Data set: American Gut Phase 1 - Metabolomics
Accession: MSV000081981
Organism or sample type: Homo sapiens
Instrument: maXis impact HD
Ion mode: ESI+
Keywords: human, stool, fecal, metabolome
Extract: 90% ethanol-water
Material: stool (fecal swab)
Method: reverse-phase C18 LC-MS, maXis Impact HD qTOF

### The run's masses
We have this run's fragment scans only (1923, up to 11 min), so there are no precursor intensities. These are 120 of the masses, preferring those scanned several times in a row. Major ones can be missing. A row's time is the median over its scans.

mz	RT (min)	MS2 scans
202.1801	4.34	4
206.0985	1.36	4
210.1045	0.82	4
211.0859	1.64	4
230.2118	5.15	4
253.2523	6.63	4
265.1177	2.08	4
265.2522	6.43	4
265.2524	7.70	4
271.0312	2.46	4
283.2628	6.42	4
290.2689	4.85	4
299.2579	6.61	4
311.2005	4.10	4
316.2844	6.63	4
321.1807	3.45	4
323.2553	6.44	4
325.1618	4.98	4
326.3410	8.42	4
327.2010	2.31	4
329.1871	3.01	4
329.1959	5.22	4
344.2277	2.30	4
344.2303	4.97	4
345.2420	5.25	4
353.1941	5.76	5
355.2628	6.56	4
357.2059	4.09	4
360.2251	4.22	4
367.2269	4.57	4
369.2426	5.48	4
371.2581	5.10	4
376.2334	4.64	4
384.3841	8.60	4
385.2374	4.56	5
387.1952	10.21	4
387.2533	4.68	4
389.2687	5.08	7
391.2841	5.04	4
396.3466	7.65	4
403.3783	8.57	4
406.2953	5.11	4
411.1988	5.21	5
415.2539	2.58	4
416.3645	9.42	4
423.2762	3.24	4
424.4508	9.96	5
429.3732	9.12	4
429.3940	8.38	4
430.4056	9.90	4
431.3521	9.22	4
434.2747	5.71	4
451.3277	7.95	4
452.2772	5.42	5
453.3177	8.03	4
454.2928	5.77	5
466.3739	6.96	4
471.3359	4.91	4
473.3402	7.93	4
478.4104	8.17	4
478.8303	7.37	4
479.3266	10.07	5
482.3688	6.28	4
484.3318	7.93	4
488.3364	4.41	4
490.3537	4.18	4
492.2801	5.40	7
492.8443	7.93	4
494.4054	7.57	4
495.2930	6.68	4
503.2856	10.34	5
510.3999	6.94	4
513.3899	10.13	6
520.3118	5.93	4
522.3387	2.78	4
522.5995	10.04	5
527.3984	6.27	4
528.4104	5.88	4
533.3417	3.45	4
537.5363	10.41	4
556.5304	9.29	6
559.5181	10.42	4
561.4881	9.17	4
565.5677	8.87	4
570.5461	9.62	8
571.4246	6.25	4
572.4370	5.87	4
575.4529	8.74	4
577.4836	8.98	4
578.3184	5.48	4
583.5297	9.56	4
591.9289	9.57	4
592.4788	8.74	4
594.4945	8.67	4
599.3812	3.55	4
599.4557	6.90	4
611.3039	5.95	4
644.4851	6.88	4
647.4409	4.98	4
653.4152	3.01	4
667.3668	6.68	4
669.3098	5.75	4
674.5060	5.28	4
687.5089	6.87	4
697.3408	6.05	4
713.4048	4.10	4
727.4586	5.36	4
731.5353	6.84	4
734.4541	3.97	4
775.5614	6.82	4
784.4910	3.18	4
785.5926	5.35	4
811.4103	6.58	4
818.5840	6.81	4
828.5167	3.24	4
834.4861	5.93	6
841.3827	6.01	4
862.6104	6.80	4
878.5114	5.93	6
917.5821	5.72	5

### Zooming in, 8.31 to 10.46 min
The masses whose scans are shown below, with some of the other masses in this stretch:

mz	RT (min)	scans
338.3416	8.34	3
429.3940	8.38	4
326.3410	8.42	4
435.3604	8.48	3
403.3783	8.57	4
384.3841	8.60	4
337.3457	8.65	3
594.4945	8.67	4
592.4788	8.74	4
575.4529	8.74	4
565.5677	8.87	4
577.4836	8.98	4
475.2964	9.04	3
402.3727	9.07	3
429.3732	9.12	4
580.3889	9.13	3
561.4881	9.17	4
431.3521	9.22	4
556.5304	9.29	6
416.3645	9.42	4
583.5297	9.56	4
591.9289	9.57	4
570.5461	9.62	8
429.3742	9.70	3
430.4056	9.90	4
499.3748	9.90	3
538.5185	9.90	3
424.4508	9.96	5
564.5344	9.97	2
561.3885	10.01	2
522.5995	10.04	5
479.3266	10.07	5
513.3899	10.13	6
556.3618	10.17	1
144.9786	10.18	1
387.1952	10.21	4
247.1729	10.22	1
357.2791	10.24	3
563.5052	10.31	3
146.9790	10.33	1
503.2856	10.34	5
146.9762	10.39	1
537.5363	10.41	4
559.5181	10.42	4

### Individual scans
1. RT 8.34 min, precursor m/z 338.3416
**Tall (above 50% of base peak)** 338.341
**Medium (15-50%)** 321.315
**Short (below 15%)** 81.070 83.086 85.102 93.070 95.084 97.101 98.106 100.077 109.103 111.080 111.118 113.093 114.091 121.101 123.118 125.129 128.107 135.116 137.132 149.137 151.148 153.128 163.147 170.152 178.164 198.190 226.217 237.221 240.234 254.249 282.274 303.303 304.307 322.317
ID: C22H44NO+; most likely C22H43NO as [M+H]+. No structure assigned. (p = 0.96). Class: Fatty Acyls.
Peaks: 338.341 precursor; 321.315 C22H41O+ (NH3 lost); 303.303 C22H39+ (H2O + NH3 lost); 237.221 C16H29O+; 163.147 C12H19+; 153.128 C10H17O+; 151.148 C11H19+; 137.132 C10H17+; 135.116 C10H15+; 128.107 C7H14NO+; 123.118 C9H15+; 121.101 C9H13+; 114.091 C6H12NO+; 111.080 C7H11O+; 97.101 C7H13+; 93.070 C7H9+; 85.102 C6H13+; 83.086 C6H11+; 81.070 C6H9+

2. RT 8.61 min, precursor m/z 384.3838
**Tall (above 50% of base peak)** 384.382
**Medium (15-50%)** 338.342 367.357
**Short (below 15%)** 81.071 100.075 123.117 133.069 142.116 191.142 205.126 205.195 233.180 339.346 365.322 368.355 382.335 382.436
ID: Ion formula C24H50NO2+; adduct and structure open. (p = 0.99).
Peaks: 384.382 precursor; 367.357 C24H47O2+ (NH3 lost); 338.342 C22H44NO+ (C2H6O lost); 205.195 C15H25+; 123.117 C9H15+; 100.075 C5H10NO+

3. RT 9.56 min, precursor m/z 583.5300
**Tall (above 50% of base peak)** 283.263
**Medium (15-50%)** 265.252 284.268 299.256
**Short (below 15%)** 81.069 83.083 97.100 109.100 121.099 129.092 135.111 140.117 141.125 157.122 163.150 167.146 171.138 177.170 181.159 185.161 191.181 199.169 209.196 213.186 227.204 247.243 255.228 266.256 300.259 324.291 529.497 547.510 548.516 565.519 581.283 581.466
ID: C36H71O5+; most likely C36H70O5 as [M+H]+. No structure assigned. (p = 0.96). Class: Fatty Acyls.
Peaks: 529.497 C36H65O2+ (3 H2O lost); 299.256 C18H35O3+; 283.263 C18H35O2+; 265.252 C18H33O+
Structure candidates for C36H70O5 [M+H]+, most likely first: 12-(12-hydroxyoctadecanoyloxy)octadecanoic acid, CCCCCCC(O)CCCCCCCCCCC(=O)OC(CCCCCC)CCCCCCCCCCC(=O)O 0.13; 12-(7-hydroxyoctadecanoyloxy)octadecanoic acid, CCCCCCCCCCCC(O)CCCCCC(=O)OC(CCCCCC)CCCCCCCCCCC(=O)O 0.06; something else 0.81

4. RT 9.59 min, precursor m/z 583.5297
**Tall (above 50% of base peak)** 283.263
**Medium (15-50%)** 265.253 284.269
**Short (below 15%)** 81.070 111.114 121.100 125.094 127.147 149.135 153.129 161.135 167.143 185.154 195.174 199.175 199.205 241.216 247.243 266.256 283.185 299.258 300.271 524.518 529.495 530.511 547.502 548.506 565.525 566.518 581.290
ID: C36H71O5+; most likely C36H70O5 as [M+H]+. No structure assigned. (p = 0.95). Class: Fatty Acyls.
Peaks: 299.258 C18H35O3+; 283.263 C18H35O2+; 265.253 C18H33O+; 247.243 C18H31+
Structure candidates for C36H70O5 [M+H]+, most likely first: 12-(12-hydroxyoctadecanoyloxy)octadecanoic acid, CCCCCCC(O)CCCCCCCCCCC(=O)OC(CCCCCC)CCCCCCCCCCC(=O)O 0.13; 12-(7-hydroxyoctadecanoyloxy)octadecanoic acid, CCCCCCCCCCCC(O)CCCCCC(=O)OC(CCCCCC)CCCCCCCCCCC(=O)O 0.06; something else 0.81

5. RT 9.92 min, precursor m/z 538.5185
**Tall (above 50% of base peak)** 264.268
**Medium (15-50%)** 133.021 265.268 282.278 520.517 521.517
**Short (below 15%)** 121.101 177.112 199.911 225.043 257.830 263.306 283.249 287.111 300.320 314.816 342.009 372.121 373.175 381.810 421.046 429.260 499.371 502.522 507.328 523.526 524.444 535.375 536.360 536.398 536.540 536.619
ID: Fragments are those of a ceramide. Mass fits Cer 18:1;O2/16:0, C34H67NO3, as [M+H]+.
Peaks: 282.278 C18H36NO+; 264.268 C18H34N+; 121.101 C9H13+

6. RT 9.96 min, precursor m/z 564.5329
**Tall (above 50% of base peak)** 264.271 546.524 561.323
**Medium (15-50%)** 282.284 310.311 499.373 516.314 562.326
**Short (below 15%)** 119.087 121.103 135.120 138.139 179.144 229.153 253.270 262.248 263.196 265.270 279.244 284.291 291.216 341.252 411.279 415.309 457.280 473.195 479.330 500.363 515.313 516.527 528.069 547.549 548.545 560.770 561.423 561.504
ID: Best ion formula, uncertain: C36H70NO3+. Much of the strong signal is not assigned to this ion.

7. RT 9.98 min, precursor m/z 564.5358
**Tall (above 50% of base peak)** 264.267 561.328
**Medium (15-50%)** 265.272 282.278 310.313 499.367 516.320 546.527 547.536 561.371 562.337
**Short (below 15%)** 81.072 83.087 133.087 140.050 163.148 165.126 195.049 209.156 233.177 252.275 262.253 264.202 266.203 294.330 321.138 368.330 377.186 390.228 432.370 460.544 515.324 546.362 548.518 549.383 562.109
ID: Cer 18:1;O2/18:1, C36H69NO3, [M+H]+; ceramide by its class-specific fragments.
Peaks: 282.278 C18H36NO+; 264.267 C18H34N+; 262.253 C18H32N+; 233.177 C15H23NO+•; 163.148 C12H19+

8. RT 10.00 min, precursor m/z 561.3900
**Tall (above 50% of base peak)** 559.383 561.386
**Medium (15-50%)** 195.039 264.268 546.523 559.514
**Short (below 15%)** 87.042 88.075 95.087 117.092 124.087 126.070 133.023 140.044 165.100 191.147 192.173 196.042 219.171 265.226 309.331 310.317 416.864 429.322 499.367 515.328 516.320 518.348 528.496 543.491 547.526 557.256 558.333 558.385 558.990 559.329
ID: By mass alone: 124.087 C6H10N3+, 88.075 C4H10NO+.

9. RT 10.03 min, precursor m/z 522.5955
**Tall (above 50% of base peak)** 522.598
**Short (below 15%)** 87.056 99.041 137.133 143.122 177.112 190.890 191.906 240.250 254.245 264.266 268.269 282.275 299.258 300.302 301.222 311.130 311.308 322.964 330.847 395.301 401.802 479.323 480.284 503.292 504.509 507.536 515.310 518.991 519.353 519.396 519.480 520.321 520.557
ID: By mass alone: 137.133 C10H17+, 87.056 C3H7N2O+.

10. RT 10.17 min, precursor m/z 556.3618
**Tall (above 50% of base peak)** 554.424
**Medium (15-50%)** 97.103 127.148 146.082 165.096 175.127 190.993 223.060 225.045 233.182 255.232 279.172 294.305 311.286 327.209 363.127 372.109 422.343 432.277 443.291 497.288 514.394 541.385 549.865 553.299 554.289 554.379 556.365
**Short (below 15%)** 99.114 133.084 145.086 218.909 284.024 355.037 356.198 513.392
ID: Neutral losses: C3H9N to 497.288. By mass alone: 145.086 C7H13O3+, 127.148 C9H19+.

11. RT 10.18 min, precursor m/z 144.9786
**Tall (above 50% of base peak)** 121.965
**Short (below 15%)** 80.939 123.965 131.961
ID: Likely inorganic or metal-containing ion. A better scan would help confirm this. (p = 0.70)

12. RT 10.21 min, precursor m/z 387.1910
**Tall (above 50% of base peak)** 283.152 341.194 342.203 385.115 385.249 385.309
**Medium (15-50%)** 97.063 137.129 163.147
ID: Best ion formula, uncertain: C21H27N2O5+. A better scan would help confirm this.

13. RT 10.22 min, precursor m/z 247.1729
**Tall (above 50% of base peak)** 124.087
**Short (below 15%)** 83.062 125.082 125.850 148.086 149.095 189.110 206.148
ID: No annotation.

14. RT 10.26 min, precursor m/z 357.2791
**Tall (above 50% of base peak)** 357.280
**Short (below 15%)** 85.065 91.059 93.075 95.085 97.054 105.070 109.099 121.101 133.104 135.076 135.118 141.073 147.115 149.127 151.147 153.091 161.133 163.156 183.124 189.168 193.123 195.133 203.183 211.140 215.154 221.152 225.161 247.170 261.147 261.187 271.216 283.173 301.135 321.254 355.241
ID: Best ion formula, uncertain: C24H37O2+.

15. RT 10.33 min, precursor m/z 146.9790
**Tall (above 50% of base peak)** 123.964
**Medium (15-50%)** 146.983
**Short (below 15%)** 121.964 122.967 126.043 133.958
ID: Likely inorganic or metal-containing ion. (p = 0.80)

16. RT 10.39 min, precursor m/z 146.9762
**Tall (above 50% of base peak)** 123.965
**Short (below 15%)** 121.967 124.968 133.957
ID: Likely inorganic or metal-containing ion. (p = 0.80)

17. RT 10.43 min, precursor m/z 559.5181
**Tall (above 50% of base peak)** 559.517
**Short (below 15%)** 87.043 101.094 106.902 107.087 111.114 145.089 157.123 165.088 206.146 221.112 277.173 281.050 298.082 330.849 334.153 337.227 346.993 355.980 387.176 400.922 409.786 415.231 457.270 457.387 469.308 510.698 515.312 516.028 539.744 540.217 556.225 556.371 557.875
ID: Ion formula C34H68N2NaO2+; adduct and structure open. This ion alone may not settle the call.

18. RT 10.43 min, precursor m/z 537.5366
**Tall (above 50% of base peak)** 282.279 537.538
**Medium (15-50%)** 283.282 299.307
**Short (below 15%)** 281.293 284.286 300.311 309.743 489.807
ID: Tentative formulas, best first: C34H69N2O2+ 0.10.

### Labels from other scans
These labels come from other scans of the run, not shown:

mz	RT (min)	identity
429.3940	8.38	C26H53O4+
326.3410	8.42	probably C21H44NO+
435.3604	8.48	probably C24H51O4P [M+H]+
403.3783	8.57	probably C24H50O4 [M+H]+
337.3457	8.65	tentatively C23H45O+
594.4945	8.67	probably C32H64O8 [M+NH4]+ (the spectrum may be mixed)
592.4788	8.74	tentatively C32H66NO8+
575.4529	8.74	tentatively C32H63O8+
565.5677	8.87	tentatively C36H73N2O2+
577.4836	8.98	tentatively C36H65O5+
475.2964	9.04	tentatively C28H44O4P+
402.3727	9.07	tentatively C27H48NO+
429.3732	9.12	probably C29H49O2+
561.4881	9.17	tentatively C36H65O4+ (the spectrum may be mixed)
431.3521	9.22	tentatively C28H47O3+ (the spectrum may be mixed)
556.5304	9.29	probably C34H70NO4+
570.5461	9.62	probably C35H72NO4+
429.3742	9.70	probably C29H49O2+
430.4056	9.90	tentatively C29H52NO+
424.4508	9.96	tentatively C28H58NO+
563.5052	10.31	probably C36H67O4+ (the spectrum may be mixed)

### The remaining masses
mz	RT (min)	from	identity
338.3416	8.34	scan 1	probably C22H43NO [M+H]+
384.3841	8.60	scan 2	C24H50NO2+
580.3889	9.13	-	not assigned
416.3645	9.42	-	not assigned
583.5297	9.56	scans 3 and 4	probably C36H70O5 [M+H]+
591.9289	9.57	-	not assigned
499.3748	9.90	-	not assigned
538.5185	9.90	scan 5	Cer 18:1;O2/16:0, C34H67NO3 [M+H]+
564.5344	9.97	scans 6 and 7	Cer 18:1;O2/18:1, C36H69NO3 [M+H]+
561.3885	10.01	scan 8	not assigned
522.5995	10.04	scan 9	not assigned
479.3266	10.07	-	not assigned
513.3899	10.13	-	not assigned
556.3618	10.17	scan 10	not assigned
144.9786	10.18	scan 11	probably an inorganic or metal-containing ion
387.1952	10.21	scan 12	tentatively C21H27N2O5+
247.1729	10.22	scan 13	not assigned
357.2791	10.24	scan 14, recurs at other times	tentatively C24H37O2+ (perhaps background, or a peak's tail)
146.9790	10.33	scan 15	probably an inorganic or metal-containing ion
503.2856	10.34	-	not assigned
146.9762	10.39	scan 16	probably an inorganic or metal-containing ion
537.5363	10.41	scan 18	not assigned
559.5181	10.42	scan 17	probably C34H68N2NaO2+